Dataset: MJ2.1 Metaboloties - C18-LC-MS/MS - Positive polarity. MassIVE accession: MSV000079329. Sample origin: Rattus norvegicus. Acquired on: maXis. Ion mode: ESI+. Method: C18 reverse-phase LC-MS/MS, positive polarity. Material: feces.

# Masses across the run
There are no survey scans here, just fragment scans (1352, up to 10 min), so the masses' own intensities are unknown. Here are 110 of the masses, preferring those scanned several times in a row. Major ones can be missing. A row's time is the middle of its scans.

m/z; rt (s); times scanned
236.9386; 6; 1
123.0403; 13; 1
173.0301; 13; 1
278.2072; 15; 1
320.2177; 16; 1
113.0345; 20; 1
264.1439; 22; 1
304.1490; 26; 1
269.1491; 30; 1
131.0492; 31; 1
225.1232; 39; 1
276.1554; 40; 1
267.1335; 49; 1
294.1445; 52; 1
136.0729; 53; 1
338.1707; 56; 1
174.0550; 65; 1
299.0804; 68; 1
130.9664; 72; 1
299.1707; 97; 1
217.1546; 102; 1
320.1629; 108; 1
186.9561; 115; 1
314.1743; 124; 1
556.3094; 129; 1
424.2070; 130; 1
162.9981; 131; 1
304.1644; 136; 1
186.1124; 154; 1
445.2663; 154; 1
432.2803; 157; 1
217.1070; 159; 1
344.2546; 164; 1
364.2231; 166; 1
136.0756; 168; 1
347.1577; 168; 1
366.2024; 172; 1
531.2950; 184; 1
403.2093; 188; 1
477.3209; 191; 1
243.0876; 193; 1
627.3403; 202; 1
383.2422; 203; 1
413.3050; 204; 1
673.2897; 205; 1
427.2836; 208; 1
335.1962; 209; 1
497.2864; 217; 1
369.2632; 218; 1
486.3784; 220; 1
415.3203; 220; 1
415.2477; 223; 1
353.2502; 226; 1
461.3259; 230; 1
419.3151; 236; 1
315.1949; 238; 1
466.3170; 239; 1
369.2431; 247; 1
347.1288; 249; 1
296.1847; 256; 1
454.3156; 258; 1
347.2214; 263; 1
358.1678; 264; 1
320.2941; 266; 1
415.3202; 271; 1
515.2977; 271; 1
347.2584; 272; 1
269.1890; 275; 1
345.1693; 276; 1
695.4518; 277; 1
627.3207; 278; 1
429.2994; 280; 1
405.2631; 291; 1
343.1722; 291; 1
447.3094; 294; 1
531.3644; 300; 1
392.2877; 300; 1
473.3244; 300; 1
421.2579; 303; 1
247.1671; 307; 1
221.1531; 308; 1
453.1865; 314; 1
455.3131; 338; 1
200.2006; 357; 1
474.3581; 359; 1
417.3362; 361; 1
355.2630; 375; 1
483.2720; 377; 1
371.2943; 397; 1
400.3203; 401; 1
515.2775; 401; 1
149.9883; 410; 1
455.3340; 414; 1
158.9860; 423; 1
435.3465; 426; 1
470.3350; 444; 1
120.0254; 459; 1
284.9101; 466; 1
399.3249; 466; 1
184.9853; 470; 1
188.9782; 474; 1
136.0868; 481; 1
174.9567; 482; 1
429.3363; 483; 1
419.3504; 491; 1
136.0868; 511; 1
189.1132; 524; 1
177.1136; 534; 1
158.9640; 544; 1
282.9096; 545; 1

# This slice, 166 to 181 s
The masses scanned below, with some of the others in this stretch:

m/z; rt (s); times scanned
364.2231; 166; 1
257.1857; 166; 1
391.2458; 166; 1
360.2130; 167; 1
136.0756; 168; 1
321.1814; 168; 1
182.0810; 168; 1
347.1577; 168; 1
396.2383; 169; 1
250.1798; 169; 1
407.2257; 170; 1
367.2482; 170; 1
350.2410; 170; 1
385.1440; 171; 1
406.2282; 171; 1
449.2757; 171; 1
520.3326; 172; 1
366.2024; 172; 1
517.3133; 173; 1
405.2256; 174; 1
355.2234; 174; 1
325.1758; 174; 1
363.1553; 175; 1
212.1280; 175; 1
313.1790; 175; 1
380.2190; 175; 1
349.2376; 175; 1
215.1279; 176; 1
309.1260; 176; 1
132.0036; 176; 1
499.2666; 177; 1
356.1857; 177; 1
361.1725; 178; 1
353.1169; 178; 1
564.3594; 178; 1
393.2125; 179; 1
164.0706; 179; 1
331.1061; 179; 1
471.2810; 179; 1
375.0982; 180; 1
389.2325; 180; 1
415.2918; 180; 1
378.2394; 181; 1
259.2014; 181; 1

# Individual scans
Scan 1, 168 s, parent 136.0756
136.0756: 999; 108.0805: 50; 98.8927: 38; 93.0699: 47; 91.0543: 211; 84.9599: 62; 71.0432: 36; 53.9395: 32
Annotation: Ion formula C8H10NO+; adduct and structure open. Confidence 0.97.
Annotated peaks: 91.0543 C7H7+ (loss of CH3NO); 93.0699 C7H9+ (loss of HNCO); 108.0805 C7H10N+ (loss of CO); 136.0756 C8H10NO+ (precursor)

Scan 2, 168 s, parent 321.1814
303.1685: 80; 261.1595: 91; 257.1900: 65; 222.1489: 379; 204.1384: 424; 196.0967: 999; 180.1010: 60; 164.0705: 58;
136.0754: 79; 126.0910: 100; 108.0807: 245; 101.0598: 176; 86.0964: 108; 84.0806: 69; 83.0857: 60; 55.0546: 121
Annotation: Ion formula probably C17H25N2O4+. This scan alone may not settle the call. Confidence 0.72.
Annotated peaks: 55.0546 C4H7+; 83.0857 C6H11+; 84.0806 C5H10N+; 86.0964 C5H12N+; 101.0598 C5H9O2+; 108.0807 C7H10N+; 126.0910 C7H12NO+; 136.0754 C8H10NO+; 164.0705 C9H10NO2+; 180.1010 C10H14NO2+; 196.0967 C10H14NO3+; 204.1384 C13H18NO+; 222.1489 C13H20NO2+ (loss of C4H5NO2); 261.1595 C15H21N2O2+ (loss of C2H4O2)

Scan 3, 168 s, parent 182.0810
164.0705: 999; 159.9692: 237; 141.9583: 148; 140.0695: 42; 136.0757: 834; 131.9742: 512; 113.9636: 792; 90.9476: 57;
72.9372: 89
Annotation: Ion formula probably C9H12NO3+. Confidence 0.68.
Annotated peaks: 136.0757 C8H10NO+ (loss of CH2O2); 164.0705 C9H10NO2+ (loss of H2O)
Ranked candidates for C9H11NO3 [M+H]+: Tyrosine, NC(Cc1ccc(O)cc1)C(=O)O (12%); none of these (88%)

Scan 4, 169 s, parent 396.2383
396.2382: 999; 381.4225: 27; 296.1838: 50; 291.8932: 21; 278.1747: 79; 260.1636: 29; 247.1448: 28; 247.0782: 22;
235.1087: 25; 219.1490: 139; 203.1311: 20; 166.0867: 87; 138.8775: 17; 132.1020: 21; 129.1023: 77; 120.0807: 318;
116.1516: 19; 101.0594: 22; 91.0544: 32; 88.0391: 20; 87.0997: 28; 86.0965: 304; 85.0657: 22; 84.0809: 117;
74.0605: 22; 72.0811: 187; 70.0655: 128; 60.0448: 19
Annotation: Fragments with one fitting formula: 132.1020 C6H14NO2+, 129.1023 C6H13N2O+, 120.0807 C8H10N+, 91.0544 C7H7+, 88.0391 C3H6NO2+, 86.0965 C5H12N+, 85.0657 C5H9O+, 84.0809 C5H10N+, 74.0605 C3H8NO+, 72.0811 C4H10N+, 70.0655 C4H8N+, 60.0448 C2H6NO+.

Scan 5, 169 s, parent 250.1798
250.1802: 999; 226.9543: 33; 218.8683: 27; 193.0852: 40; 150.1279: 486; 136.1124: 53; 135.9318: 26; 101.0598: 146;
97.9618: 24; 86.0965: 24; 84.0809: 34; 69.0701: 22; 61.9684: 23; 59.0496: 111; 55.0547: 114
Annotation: Ion formula C15H24NO2+; adduct and structure open. Confidence 1.00.
Annotated peaks: 55.0547 C4H7+; 59.0496 C3H7O+; 69.0701 C5H9+; 84.0809 C5H10N+; 86.0965 C5H12N+; 101.0598 C5H9O2+; 136.1124 C9H14N+; 150.1279 C10H16N+; 250.1802 C15H24NO2+ (precursor)

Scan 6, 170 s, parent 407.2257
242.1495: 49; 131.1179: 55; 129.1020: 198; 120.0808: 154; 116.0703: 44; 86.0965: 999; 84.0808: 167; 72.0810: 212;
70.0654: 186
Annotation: Likely formula C20H30N4O5 ([M+H]+, ion C20H31N4O5+). Confidence 0.99.
Annotated peaks: 70.0654 C4H8N+; 72.0810 C4H10N+; 84.0808 C5H10N+; 86.0965 C5H12N+; 116.0703 C5H10NO2+; 120.0808 C8H10N+; 129.1020 C6H13N2O+; 131.1179 C6H15N2O+; 242.1495 C11H20N3O3+
Ranked candidates for C20H30N4O5 [M+H]+: Leu-Gln-Phe, CC(C)CC(N)C(=O)NC(CCC(N)=O)C(=O)NC(Cc1ccccc1)C(=O)O (27%); Ile-Gln-Phe, CCC(C)C(N)C(=O)NC(CCC(N)=O)C(=O)NC(Cc1ccccc1)C(=O)O (3%); none of these (70%)

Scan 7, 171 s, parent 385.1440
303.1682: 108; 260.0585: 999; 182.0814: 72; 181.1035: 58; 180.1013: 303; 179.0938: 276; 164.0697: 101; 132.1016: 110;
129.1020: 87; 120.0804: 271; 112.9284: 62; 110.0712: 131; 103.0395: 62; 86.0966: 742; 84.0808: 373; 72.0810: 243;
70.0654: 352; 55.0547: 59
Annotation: Fragments with one fitting formula: 120.0804 C8H10N+, 110.0712 C5H8N3+, 103.0395 C4H7O3+, 86.0966 C5H12N+, 84.0808 C5H10N+, 72.0810 C4H10N+, 70.0654 C4H8N+, 55.0547 C4H7+.

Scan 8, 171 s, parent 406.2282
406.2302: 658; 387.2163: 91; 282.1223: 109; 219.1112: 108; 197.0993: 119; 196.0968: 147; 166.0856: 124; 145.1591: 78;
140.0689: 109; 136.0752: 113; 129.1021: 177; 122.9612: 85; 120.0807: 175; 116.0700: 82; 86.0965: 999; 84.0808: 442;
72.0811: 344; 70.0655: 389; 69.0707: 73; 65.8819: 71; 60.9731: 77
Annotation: Fragments with one fitting formula: 145.1591 C9H21O+, 120.0807 C8H10N+, 116.0700 C5H10NO2+, 86.0965 C5H12N+, 84.0808 C5H10N+, 72.0811 C4H10N+, 70.0655 C4H8N+, 69.0707 C5H9+.

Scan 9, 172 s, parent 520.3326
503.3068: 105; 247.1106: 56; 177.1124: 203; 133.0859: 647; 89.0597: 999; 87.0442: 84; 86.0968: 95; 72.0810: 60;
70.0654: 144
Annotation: Ion formula C22H50NO12+; adduct and structure open. Confidence 0.98.
Annotated peaks: 87.0442 C4H7O2+; 89.0597 C4H9O2+; 133.0859 C6H13O3+; 177.1124 C8H17O4+; 247.1106 C18H15O+; 503.3068 C22H47O12+ (loss of NH3)

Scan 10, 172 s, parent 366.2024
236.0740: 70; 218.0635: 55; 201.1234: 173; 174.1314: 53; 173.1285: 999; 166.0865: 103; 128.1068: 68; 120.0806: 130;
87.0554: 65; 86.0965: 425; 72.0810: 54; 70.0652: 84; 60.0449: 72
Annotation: Tentatively Ser-Leu-Phe, CC(C)CC(NC(=O)C(N)CO)C(=O)NC(Cc1ccccc1)C(=O)O or a related isomer (C18H27N3O5, [M+H]+). Confidence 0.53.
Annotated peaks: 60.0449 C2H6NO+; 70.0652 C4H8N+; 72.0810 C4H10N+; 86.0965 C5H12N+; 87.0554 C3H7N2O+; 120.0806 C8H10N+; 128.1068 C7H14NO+; 166.0865 C9H12NO2+; 173.1285 C8H17N2O2+; 201.1234 C9H17N2O3+
Ranked candidates for C18H27N3O5 [M+H]+: Ser-Leu-Phe, CC(C)CC(NC(=O)C(N)CO)C(=O)NC(Cc1ccccc1)C(=O)O (26%); Ser-Ile-Phe, CCC(C)C(NC(=O)C(N)CO)C(=O)NC(Cc1ccccc1)C(=O)O (7%); none of these (67%)

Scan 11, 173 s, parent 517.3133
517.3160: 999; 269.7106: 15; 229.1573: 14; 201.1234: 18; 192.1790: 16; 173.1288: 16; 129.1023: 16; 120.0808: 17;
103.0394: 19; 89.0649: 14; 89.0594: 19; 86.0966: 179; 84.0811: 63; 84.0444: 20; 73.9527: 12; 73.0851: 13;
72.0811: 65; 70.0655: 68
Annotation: Fragments with one fitting formula: 129.1023 C6H13N2O+, 120.0808 C8H10N+, 103.0394 C4H7O3+, 89.0594 C4H9O2+, 86.0966 C5H12N+, 84.0811 C5H10N+, 84.0444 C4H6NO+, 72.0811 C4H10N+, 70.0655 C4H8N+. Formula candidates: C26H41N6O5+, score 0.10; C25H45N2O9+, score 0.09.

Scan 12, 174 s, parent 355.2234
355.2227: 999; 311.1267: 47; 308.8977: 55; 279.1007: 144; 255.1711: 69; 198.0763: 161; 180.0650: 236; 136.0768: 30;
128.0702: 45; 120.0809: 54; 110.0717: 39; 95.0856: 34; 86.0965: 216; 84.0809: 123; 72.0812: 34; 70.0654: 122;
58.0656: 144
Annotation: Fragments with one fitting formula: 120.0809 C8H10N+, 95.0856 C7H11+, 86.0965 C5H12N+, 84.0809 C5H10N+, 72.0812 C4H10N+, 70.0654 C4H8N+, 58.0656 C3H8N+.

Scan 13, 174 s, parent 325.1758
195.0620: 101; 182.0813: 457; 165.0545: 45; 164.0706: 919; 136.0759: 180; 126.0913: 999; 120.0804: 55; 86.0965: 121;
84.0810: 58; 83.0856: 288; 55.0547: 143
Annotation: Ion formula probably C16H25N2O5+. Confidence 0.58.
Annotated peaks: 55.0547 C4H7+; 83.0856 C6H11+; 84.0810 C5H10N+; 86.0965 C5H12N+; 120.0804 C8H10N+; 126.0913 C7H12NO+; 136.0759 C8H10NO+; 164.0706 C9H10NO2+; 165.0545 C9H9O3+; 182.0813 C9H12NO3+

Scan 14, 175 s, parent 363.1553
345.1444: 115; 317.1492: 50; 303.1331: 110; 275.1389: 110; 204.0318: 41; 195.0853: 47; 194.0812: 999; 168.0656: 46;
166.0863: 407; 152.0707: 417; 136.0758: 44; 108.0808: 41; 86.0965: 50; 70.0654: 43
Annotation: Ion formula probably C18H23N2O6+. Confidence 0.50.
Annotated peaks: 70.0654 C4H8N+; 86.0965 C5H12N+; 108.0808 C7H10N+; 136.0758 C8H10NO+; 152.0707 C8H10NO2+; 166.0863 C9H12NO2+; 168.0656 C8H10NO3+; 194.0812 C10H12NO3+; 275.1389 C15H19N2O3+ (loss of C3H4O3); 303.1331 C16H19N2O4+ (loss of C2H4O2); 317.1492 C17H21N2O4+ (loss of CH2O2); 345.1444 C18H21N2O5+ (loss of H2O)

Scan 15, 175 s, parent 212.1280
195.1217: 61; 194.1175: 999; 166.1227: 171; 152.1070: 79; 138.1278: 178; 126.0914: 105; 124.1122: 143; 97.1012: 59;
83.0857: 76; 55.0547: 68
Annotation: Likely formula C11H17NO3 ([M+H]+, ion C11H18NO3+). Confidence 0.85.
Annotated peaks: 55.0547 C4H7+; 83.0857 C6H11+; 97.1012 C7H13+; 124.1122 C8H14N+ (loss of C3H4O3); 126.0914 C7H12NO+ (loss of C4H6O2); 138.1278 C9H16N+ (loss of C2H2O3); 152.1070 C9H14NO+ (loss of C2H4O2); 166.1227 C10H16NO+ (loss of CH2O2); 194.1175 C11H16NO2+ (loss of H2O)

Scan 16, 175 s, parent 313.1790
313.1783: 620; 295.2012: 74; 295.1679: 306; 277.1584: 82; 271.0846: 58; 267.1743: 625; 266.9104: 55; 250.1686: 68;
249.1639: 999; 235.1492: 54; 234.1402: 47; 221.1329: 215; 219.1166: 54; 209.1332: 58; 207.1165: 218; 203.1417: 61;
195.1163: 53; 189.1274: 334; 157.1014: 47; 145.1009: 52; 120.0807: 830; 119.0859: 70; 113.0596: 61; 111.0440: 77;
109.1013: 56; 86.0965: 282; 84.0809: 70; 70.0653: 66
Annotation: Losses from the precursor: H2O to 295.1679, CH2O2 to 267.1743, CH2O2 + H2O to 249.1639. Fragments with one fitting formula: 145.1009 C11H13+, 120.0807 C8H10N+, 119.0859 C9H11+, 109.1013 C8H13+, 86.0965 C5H12N+, 84.0809 C5H10N+, 70.0653 C4H8N+.

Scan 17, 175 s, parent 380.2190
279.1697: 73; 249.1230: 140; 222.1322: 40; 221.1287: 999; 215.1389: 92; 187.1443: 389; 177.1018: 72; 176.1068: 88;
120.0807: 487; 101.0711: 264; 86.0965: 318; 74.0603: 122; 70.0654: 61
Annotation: Likely formula C19H29N3O5 ([M+H]+, ion C19H30N3O5+). Confidence 0.99.
Annotated peaks: 70.0654 C4H8N+; 74.0603 C3H8NO+; 86.0965 C5H12N+; 101.0711 C4H9N2O+; 120.0807 C8H10N+; 176.1068 C11H14NO+; 177.1018 C10H13N2O+; 187.1443 C9H19N2O2+; 215.1389 C10H19N2O3+; 221.1287 C12H17N2O2+; 249.1230 C13H17N2O3+; 279.1697 C15H23N2O3+
Ranked candidates for C19H29N3O5 [M+H]+: Thr-Phe-Ile, CCC(C)C(NC(=O)C(Cc1ccccc1)NC(=O)C(N)C(C)O)C(=O)O (16%); Thr-Phe-Leu, CC(C)CC(NC(=O)C(Cc1ccccc1)NC(=O)C(N)C(C)O)C(=O)O (5%); none of these (79%)

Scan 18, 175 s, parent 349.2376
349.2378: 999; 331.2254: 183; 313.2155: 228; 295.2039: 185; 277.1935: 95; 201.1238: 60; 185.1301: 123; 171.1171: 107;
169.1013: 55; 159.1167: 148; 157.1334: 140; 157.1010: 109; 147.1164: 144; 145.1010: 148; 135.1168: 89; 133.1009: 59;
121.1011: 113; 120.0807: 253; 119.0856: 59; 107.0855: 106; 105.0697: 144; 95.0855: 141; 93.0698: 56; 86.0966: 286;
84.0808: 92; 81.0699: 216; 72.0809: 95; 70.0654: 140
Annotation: Losses from the precursor: 2 H2O to 313.2155. Fragments with one fitting formula: 171.1171 C13H15+, 159.1167 C12H15+, 157.1010 C12H13+, 147.1164 C11H15+, 145.1010 C11H13+, 135.1168 C10H15+, 133.1009 C10H13+, 121.1011 C9H13+, 120.0807 C8H10N+, 119.0856 C9H11+, 107.0855 C8H11+, 105.0697 C8H9+, 95.0855 C7H11+, 93.0698 C7H9+, 86.0966 C5H12N+, 84.0808 C5H10N+, 81.0699 C6H9+, 72.0809 C4H10N+, 70.0654 C4H8N+.

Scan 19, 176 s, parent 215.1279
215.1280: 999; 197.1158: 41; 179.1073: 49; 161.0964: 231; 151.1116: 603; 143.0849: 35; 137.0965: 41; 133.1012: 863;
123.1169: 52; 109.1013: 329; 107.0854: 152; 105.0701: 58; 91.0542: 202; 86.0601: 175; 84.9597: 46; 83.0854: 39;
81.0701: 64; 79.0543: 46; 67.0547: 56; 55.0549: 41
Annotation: Tentatively the lipid FA 11:2;O2 (C11H18O4, [M+H]+). Confidence 0.59.
Annotated peaks: 55.0549 C4H7+; 67.0547 C5H7+; 79.0543 C6H7+; 81.0701 C6H9+; 83.0854 C6H11+; 91.0542 C7H7+; 105.0701 C8H9+; 107.0854 C8H11+; 109.1013 C8H13+; 123.1169 C9H15+ (loss of C2H4O4); 133.1012 C10H13+; 137.0965 C9H13O+ (loss of C2H6O3); 143.0849 C11H11+; 151.1116 C10H15O+ (loss of CH2O2 + H2O); 161.0964 C11H13O+ (loss of 3 H2O); 179.1073 C11H15O2+ (loss of 2 H2O); 215.1280 C11H19O4+ (precursor)

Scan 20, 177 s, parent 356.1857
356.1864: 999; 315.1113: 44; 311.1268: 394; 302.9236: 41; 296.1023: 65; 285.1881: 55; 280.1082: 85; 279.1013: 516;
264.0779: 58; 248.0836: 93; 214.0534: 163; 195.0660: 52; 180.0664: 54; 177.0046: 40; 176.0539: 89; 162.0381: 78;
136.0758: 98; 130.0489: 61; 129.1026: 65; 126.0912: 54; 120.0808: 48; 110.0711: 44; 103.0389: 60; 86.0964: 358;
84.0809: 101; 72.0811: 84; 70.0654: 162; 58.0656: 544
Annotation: Ion formula C21H26NO4+; adduct and structure open. Confidence 0.99.
Annotated peaks: 58.0656 C3H8N+; 70.0654 C4H8N+; 72.0811 C4H10N+; 84.0809 C5H10N+; 86.0964 C5H12N+; 103.0389 C4H7O3+; 120.0808 C8H10N+; 126.0912 C7H12NO+; 136.0758 C8H10NO+; 180.0664 C9H10NO3+; 195.0660 C10H11O4+; 279.1013 C18H15O3+; 280.1082 C18H16O3+•; 311.1268 C19H19O4+ (loss of C2H7N); 356.1864 C21H26NO4+ (precursor)

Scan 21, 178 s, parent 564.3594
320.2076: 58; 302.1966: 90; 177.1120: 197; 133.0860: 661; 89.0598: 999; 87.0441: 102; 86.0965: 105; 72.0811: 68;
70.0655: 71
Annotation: Ion formula C24H54NO13+; adduct and structure open. Confidence 1.00.
Annotated peaks: 87.0441 C4H7O2+; 89.0598 C4H9O2+; 133.0860 C6H13O3+; 177.1120 C8H17O4+; 302.1966 C15H28NO5+

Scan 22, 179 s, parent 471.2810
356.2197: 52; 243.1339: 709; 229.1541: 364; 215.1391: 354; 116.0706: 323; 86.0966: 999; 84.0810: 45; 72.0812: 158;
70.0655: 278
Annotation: Likely formula C22H38N4O7 ([M+H]+, ion C22H39N4O7+). Confidence 1.00.
Annotated peaks: 70.0655 C4H8N+; 72.0812 C4H10N+; 84.0810 C5H10N+; 86.0966 C5H12N+; 116.0706 C5H10NO2+; 215.1391 C10H19N2O3+; 229.1541 C11H21N2O3+; 243.1339 C11H19N2O4+

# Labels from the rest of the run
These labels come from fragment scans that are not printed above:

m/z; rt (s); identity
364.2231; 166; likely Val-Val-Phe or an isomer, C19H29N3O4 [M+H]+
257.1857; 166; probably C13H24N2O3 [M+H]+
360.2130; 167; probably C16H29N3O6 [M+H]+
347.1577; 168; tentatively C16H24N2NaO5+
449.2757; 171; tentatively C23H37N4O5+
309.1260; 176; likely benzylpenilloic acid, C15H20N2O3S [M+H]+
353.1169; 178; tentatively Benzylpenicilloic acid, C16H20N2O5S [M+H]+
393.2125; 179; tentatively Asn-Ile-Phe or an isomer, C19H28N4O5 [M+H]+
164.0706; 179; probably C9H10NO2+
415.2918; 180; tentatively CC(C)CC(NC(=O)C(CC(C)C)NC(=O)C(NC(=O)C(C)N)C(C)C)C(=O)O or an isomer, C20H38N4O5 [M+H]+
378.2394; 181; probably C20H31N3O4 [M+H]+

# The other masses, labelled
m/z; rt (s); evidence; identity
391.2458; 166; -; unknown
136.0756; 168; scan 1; C8H10NO+
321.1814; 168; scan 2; tentatively C17H25N2O4+
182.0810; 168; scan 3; tentatively C9H12NO3+
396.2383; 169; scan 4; unknown
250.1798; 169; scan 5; C15H24NO2+
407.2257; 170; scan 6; probably C20H30N4O5 [M+H]+
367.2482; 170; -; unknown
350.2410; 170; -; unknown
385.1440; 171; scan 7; unknown
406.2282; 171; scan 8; unknown
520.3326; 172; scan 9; C22H50NO12+
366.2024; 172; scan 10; tentatively Ser-Leu-Phe or an isomer, C18H27N3O5 [M+H]+
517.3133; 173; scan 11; unknown
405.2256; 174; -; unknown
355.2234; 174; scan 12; unknown
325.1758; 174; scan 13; tentatively C16H25N2O5+
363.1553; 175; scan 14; tentatively C18H23N2O6+
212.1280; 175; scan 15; probably C11H17NO3 [M+H]+
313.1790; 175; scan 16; unknown
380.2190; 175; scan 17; probably C19H29N3O5 [M+H]+
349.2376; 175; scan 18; unknown
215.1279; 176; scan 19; tentatively FA 11:2;O2, C11H18O4 [M+H]+
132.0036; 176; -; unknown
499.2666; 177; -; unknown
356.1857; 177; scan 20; C21H26NO4+
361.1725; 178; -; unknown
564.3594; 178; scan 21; C24H54NO13+
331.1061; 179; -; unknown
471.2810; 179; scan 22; probably C22H38N4O7 [M+H]+
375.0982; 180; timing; probably [M+Na]+ of the molecule that gives 353.1169 (tentatively Benzylpenicilloic acid)
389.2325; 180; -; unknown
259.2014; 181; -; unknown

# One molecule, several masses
- At 178 s, 2 masses probably come from one molecule, tentatively Benzylpenicilloic acid (C16H20N2O5S): 353.1169 [M+H]+ and 375.0982 [M+Na]+.